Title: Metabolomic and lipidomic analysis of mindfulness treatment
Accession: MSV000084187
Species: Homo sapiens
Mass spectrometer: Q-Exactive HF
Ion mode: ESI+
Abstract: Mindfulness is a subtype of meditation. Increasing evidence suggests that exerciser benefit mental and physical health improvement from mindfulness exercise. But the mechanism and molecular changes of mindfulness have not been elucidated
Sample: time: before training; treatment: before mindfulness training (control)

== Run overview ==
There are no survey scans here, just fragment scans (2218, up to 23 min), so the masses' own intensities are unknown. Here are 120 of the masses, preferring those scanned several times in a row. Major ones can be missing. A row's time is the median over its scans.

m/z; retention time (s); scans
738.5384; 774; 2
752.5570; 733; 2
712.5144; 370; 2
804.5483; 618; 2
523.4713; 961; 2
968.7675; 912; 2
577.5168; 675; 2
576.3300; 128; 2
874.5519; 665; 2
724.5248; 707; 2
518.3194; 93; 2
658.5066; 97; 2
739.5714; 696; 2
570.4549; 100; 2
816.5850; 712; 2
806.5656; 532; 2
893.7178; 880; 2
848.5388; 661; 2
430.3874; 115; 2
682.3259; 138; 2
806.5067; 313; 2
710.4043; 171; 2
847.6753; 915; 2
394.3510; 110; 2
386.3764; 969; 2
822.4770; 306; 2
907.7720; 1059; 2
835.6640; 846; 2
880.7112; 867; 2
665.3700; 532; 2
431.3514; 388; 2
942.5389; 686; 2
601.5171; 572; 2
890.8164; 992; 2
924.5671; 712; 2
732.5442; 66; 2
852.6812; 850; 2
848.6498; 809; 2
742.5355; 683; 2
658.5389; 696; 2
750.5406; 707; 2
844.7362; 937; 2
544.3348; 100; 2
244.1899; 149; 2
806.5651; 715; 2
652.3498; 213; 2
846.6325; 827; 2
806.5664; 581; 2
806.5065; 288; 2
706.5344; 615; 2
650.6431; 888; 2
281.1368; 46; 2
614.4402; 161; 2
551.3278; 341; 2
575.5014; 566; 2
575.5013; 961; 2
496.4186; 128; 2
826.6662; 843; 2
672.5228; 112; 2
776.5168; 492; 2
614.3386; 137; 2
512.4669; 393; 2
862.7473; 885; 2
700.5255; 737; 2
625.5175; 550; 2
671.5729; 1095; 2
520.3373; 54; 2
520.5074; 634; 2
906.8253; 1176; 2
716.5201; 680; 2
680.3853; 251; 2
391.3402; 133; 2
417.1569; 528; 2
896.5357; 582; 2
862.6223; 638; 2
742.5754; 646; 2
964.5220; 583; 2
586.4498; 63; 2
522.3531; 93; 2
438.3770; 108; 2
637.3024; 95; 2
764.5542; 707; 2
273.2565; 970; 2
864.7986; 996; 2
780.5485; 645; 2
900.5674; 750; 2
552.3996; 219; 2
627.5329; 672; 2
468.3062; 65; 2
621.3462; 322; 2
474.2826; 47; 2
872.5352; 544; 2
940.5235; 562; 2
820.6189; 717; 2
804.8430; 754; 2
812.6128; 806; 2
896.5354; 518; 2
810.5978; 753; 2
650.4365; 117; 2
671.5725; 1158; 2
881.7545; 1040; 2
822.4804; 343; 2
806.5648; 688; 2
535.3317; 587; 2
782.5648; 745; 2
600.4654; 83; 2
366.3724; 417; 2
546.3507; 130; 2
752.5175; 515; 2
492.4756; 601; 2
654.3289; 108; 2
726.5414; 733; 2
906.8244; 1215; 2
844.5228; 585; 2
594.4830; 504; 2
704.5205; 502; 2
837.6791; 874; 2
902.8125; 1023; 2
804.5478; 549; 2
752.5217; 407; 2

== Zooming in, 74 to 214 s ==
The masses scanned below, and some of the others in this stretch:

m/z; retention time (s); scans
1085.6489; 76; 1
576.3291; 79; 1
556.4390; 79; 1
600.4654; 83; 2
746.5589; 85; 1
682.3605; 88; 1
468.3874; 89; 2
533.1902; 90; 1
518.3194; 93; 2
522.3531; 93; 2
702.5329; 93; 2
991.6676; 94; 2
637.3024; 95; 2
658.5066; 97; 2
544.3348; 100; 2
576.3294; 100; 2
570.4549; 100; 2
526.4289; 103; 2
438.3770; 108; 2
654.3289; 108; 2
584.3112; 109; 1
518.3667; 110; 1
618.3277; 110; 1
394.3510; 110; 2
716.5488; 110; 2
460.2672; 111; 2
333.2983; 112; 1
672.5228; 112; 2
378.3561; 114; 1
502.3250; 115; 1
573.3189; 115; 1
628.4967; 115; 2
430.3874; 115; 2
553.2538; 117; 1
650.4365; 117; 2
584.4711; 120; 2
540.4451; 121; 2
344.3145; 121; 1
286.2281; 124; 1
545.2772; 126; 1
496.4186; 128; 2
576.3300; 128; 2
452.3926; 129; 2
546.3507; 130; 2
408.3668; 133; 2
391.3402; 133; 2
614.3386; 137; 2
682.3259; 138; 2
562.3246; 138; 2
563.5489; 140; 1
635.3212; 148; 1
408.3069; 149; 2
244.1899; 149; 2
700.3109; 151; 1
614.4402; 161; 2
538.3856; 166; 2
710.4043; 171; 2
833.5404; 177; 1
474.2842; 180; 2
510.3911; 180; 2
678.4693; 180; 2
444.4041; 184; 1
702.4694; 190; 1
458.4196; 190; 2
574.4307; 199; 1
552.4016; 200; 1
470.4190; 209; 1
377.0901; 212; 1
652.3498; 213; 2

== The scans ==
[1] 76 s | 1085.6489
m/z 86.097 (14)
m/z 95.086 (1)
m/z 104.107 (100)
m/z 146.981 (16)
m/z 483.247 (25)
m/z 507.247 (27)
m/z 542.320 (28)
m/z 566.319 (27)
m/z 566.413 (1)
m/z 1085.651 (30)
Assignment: Tentative composition C54H100N2NaO14P2+.
Fragment ions: 1085.651 = C54H100N2NaO14P2+ (precursor); 104.107 = C5H14NO+; 86.097 = C5H12N+

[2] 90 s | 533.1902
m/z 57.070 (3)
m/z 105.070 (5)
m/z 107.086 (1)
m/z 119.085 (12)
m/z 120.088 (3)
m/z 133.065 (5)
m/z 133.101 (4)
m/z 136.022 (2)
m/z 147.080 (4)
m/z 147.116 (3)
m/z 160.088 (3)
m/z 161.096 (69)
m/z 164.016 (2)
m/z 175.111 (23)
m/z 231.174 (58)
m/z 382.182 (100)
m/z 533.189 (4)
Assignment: Small ions: 119.085 C9H11+. Candidate ion formulas, none certain: C29H29N2O8+, score 0.24.

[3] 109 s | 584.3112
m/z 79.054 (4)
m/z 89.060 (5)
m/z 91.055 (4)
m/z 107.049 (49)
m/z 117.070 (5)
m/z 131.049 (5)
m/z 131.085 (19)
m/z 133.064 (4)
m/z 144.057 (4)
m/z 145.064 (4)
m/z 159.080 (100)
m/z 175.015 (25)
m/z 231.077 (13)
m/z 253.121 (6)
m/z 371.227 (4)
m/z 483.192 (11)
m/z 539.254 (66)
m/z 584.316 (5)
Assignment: Precursor loses C2H7N to 539.254. Small ions: 131.085 C10H11+, 107.049 C7H7O+, 89.060 C4H9O2+. Candidate ion formulas, none certain: C33H47NO6P+, score 0.20.

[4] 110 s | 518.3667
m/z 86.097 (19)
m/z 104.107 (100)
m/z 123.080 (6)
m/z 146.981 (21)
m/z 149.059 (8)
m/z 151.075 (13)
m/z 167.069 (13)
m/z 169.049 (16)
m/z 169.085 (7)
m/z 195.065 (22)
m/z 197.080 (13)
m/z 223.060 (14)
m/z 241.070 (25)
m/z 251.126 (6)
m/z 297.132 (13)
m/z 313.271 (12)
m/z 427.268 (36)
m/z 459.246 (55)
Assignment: Small ions: 104.107 C5H14NO+, 86.097 C5H12N+.

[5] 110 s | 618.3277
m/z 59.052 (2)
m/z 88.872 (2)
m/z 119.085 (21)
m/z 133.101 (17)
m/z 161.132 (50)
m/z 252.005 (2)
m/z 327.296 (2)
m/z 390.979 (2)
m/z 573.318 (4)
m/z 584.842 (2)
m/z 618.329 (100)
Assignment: Small ions: 161.132 C12H17+, 133.101 C10H13+, 119.085 C9H11+.

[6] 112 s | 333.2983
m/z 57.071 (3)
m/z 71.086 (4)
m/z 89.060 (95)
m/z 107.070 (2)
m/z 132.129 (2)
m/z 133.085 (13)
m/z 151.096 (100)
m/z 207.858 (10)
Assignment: Tentatively 2-[2-(2-tridecoxyethoxy)ethoxy]ethanol, CCCCCCCCCCCCCOCCOCCOCCO or a related isomer (C19H40O4, [M+H]+). Class: Organooxygen compounds.
Fragment ions: 151.096 = C6H15O4+

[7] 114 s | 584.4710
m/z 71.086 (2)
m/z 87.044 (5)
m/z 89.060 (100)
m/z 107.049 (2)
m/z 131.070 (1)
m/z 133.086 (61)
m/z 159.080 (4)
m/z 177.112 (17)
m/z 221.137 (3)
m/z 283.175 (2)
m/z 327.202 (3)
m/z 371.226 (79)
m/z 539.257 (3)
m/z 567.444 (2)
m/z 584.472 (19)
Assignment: Tentatively CCCCCCCCCCCCCCOCCOCCOCCOCCOCCOCCOCCOCCO or a related isomer (C30H62O9, [M+NH4]+). Class: Organooxygen compounds.
Fragment ions: 584.472 = C30H66NO9+ (precursor); 371.226 = C16H35O9+; 177.112 = C8H17O4+; 159.080 = C11H11O+; 133.086 = C6H13O3+; 89.060 = C4H9O2+; 87.044 = C4H7O2+

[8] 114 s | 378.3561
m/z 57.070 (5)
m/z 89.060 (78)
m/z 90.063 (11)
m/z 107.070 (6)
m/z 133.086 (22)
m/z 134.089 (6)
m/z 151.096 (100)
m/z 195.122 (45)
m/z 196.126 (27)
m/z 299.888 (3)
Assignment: Tentative composition C21H48NO4+.
Candidates for C21H44O4 [M+NH4]+, with the chance of each: 2-[2-(2-pentadecoxyethoxy)ethoxy]ethanol, CCCCCCCCCCCCCCCOCCOCCOCCO 47%; something else 53%
Fragment ions: 151.096 = C6H15O4+; 107.070 = C4H11O3+; 57.070 = C4H9+

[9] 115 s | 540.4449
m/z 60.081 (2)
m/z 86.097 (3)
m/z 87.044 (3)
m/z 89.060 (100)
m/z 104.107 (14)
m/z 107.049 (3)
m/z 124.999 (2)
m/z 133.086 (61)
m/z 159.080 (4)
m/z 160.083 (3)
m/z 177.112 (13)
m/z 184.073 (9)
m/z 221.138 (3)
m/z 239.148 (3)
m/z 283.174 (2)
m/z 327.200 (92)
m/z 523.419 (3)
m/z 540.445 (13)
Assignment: Tentatively CCCCCCCCCCCCCCOCCOCCOCCOCCOCCOCCOCCO or a related isomer (C28H58O8, [M+NH4]+). Class: Organooxygen compounds.

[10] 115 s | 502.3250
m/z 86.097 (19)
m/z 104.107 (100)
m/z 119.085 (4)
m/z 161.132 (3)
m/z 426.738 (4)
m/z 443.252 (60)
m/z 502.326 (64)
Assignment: Likely formula C24H50NO6P ([M+Na]+, ion C24H50NNaO6P+). Class: Glycerophospholipids.
Fragment ions: 502.326 = C24H50NNaO6P+ (precursor); 443.252 = C21H41NaO6P+ (loss of C3H9N); 104.107 = C5H14NO+; 86.097 = C5H12N+

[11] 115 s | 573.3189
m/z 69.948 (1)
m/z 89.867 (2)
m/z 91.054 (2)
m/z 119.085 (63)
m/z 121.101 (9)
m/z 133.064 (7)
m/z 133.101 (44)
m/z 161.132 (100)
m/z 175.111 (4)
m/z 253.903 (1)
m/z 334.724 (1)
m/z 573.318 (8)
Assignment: Candidate ion formulas, none certain: C36H45O6+, score 0.74. If C36H45O6+: fragments: 161.132 C12H17+, 133.101 C10H13+, 133.064 C9H9O+, 121.101 C9H13+, 119.085 C9H11+.

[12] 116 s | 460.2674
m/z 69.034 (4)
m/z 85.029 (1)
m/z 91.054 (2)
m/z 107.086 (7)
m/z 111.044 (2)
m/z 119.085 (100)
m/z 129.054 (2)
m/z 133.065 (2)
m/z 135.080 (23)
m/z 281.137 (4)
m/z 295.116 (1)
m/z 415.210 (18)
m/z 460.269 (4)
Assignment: Precursor loses C2H7N to 415.210. Candidate ion formulas, none certain: C26H38NO6+, score 0.81. If C26H38NO6+: assigned ions: 415.210 C24H31O6+, 135.080 C9H11O+, 119.085 C9H11+, 107.086 C8H11+. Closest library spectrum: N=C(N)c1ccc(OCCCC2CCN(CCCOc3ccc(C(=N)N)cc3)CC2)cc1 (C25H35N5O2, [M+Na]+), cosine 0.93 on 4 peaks; too weak to name it.

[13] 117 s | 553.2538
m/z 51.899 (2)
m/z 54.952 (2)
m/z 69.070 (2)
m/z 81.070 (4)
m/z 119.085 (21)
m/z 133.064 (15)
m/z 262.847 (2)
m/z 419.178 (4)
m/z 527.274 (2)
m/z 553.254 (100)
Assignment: Small ions: 119.085 C9H11+, 81.070 C6H9+, 69.070 C5H9+. Candidate ion formulas, none certain: C28H42O9P+, score 0.23.

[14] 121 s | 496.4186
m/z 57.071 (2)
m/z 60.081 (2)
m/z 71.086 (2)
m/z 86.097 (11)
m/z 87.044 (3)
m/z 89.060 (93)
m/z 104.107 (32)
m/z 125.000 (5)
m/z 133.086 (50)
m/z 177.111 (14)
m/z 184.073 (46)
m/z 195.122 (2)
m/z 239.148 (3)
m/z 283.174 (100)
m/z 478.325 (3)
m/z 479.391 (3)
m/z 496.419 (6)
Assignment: Small ions: 104.107 C5H14NO+, 89.060 C4H9O2+, 86.097 C5H12N+.

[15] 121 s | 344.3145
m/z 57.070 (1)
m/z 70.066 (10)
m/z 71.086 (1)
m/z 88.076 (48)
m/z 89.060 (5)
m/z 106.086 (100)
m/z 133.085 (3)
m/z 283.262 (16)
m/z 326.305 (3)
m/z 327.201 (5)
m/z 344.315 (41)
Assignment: [M+H]+ of C20H41NO3; probably N,N-bis(2-hydroxyethyl)hexadecanamide, CCCCCCCCCCCCCCCC(=O)N(CCO)CCO or a near isomer. Class: Fatty Acyls.
Fragment ions: 344.315 = C20H42NO3+ (precursor); 106.086 = C4H12NO2+; 88.076 = C4H10NO+; 70.066 = C4H8N+

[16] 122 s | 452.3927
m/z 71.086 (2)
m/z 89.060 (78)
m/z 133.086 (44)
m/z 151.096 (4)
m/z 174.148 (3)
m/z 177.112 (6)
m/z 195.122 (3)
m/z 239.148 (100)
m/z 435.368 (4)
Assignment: [M+NH4]+ of C24H50O6; probably CCCCCCCCCCCCCCOCCOCCOCCOCCOCCO or a near isomer. Class: Organooxygen compounds.
Fragment ions: 239.148 = C10H23O6+; 151.096 = C6H15O4+

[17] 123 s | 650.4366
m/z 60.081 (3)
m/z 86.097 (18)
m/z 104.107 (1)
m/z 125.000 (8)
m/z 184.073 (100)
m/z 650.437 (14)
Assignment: Likely the lipid PC 25:1;O (C33H65NO9P, [M]+).
Fragment ions: 650.437 = C33H65NO9P+ (precursor); 184.073 = C5H15NO4P+; 125.000 = C2H6O4P+; 86.097 = C5H12N+

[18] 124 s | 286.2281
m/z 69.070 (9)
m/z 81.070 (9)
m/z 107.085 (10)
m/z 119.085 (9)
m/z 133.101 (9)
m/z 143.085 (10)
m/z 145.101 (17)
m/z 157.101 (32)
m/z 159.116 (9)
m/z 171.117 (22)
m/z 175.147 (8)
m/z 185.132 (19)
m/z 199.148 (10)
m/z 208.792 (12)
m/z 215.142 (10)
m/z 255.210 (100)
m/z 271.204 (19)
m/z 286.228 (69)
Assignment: Small ions: 171.117 C13H15+, 157.101 C12H13+, 145.101 C11H13+, 143.085 C11H11+, 133.101 C10H13+, 119.085 C9H11+, 107.085 C8H11+, 81.070 C6H9+, 69.070 C5H9+.

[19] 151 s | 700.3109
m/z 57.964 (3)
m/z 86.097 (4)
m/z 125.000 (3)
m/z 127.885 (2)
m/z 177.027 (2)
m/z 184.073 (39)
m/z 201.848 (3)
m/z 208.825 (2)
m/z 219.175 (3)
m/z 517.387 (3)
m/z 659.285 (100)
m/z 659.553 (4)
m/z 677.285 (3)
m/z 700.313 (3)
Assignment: Candidate ion formulas, none certain: C40H46NO10+, score 0.30.

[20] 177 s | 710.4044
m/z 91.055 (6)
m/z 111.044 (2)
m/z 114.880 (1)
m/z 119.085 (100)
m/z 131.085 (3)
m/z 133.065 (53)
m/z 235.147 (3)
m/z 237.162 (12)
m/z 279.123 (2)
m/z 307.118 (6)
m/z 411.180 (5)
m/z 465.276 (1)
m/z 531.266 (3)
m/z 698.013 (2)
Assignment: Small ions: 119.085 C9H11+, 91.055 C7H7+.

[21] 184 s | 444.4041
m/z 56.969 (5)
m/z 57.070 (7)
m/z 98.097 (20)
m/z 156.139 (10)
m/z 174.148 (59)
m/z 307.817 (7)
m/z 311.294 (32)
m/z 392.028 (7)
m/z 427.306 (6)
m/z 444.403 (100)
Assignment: Tentative composition C26H54NO4+. Class: Fatty Acyls.
Fragment ions: 444.403 = C26H54NO4+ (precursor); 311.294 = C20H39O2+; 174.148 = C9H20NO2+; 156.139 = C9H18NO+; 98.097 = C6H12N+; 57.070 = C4H9+

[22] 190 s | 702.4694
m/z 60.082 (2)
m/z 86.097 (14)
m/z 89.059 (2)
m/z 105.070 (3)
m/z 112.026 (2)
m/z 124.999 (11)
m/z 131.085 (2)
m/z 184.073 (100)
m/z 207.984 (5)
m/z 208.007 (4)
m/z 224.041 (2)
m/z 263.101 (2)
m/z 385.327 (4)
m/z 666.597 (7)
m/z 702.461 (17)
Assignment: Tentative composition C37H69NO9P+.
Fragment ions: 184.073 = C5H15NO4P+; 124.999 = C2H6O4P+; 86.097 = C5H12N+

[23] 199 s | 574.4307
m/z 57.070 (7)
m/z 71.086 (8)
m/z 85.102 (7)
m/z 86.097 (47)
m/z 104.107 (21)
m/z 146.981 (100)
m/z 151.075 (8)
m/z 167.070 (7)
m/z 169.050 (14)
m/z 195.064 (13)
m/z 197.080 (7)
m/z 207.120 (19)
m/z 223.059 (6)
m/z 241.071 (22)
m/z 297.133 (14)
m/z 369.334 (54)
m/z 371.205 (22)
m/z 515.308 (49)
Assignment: Small ions: 104.107 C5H14NO+, 86.097 C5H12N+, 85.102 C6H13+, 71.086 C5H11+, 57.070 C4H9+.

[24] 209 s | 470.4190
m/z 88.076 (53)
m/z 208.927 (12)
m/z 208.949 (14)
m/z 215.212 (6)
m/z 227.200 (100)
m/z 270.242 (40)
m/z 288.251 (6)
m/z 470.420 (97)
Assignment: Ion formula C28H56NO4+; adduct and structure open. Class: Fatty Acyls.
Fragment ions: 470.420 = C28H56NO4+ (precursor); 270.242 = C16H32NO2+; 227.200 = C14H27O2+; 88.076 = C4H10NO+

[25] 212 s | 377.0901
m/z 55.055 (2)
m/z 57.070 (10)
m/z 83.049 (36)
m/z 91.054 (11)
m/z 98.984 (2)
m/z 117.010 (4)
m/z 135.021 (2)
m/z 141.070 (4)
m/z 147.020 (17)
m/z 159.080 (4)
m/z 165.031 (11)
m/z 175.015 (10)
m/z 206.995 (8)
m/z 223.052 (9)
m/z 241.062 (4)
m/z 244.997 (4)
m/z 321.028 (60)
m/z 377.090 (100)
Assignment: Likely metal adduct ion.

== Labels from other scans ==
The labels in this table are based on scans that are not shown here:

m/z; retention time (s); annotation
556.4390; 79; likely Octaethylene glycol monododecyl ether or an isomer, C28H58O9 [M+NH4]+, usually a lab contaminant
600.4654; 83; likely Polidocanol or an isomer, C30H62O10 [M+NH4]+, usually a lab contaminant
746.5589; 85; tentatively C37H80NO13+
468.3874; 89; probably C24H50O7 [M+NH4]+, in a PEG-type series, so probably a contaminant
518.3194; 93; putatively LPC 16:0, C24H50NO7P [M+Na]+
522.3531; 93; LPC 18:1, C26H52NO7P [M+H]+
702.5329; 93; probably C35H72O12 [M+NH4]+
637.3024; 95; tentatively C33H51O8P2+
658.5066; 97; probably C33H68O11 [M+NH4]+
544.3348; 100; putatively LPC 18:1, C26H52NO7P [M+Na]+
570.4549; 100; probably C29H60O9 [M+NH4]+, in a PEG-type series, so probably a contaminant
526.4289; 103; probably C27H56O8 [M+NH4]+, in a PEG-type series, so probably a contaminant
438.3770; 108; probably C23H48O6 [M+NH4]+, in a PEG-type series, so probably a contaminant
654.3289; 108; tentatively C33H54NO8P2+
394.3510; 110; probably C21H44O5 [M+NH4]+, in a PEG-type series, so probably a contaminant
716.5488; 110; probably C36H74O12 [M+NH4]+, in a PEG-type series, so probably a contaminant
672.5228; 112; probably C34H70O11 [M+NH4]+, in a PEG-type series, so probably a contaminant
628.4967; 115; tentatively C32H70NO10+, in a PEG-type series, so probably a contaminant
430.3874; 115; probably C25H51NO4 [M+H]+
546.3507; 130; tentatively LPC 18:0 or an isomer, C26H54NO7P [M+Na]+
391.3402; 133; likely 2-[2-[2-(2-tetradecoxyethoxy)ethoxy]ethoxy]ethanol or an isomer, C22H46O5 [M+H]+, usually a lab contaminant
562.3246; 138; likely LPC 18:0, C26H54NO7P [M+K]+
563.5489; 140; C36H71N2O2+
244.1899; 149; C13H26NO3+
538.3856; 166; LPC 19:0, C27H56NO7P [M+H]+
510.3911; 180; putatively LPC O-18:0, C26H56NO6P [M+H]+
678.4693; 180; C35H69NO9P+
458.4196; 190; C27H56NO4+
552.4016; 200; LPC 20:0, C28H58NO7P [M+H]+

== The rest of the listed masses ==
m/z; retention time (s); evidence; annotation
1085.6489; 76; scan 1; tentatively C54H100N2NaO14P2+
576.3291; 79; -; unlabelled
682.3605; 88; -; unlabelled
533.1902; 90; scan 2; unlabelled
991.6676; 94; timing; probably [2M+H]+ of the molecule that gives 518.3194 (putatively LPC 16:0)
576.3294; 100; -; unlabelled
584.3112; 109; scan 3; unlabelled
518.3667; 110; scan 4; unlabelled
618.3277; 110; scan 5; unlabelled
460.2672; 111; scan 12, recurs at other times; unlabelled (perhaps background, or a peak's tail)
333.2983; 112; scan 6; tentatively 2-[2-(2-tridecoxyethoxy)ethoxy]ethanol or an isomer, C19H40O4 [M+H]+, usually a lab contaminant
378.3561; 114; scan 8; tentatively C21H48NO4+
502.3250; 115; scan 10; probably C24H50NO6P [M+Na]+
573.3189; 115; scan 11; unlabelled
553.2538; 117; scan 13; unlabelled
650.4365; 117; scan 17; likely PC 25:1;O, C33H65NO9P [M]+
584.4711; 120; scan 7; tentatively CCCCCCCCCCCCCCOCCOCCOCCOCCOCCOCCOCCOCCO or an isomer, C30H62O9 [M+NH4]+, usually a lab contaminant
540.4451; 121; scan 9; tentatively CCCCCCCCCCCCCCOCCOCCOCCOCCOCCOCCOCCO or an isomer, C28H58O8 [M+NH4]+, usually a lab contaminant
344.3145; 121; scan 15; likely N,N-bis(2-hydroxyethyl)hexadecanamide or an isomer, C20H41NO3 [M+H]+, usually a lab contaminant
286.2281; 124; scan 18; unlabelled
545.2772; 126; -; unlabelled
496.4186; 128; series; probably a PEG-type polymer or detergent, in a series with steps of C2H4O
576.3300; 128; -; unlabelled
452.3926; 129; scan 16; likely CCCCCCCCCCCCCCOCCOCCOCCOCCOCCO or an isomer, C24H50O6 [M+NH4]+, usually a lab contaminant
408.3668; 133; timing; probably [M+NH4]+ of the molecule that gives 391.3402 (C22H46O5), usually a lab contaminant
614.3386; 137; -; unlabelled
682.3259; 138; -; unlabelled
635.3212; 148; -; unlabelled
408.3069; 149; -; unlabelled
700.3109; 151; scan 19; unlabelled
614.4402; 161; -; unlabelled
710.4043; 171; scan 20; unlabelled
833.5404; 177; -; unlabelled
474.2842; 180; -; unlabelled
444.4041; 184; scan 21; tentatively C26H54NO4+
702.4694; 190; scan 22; tentatively C37H69NO9P+
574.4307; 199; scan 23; unlabelled
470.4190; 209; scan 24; C28H56NO4+
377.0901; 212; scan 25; probably a metal adduct ion
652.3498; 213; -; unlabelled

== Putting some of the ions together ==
- At 93 s, 2 masses probably come from one molecule, putatively LPC 16:0 (C24H50NO7P): 518.3194 [M+Na]+ and 991.6676 [2M+H]+.
- At 133 s, 2 masses probably come from one molecule, likely 2-[2-[2-(2-tetradecoxyethoxy)ethoxy]ethoxy]ethanol or an isomer (C22H46O5), usually a lab contaminant: 391.3402 [M+H]+ and 408.3668 [M+NH4]+.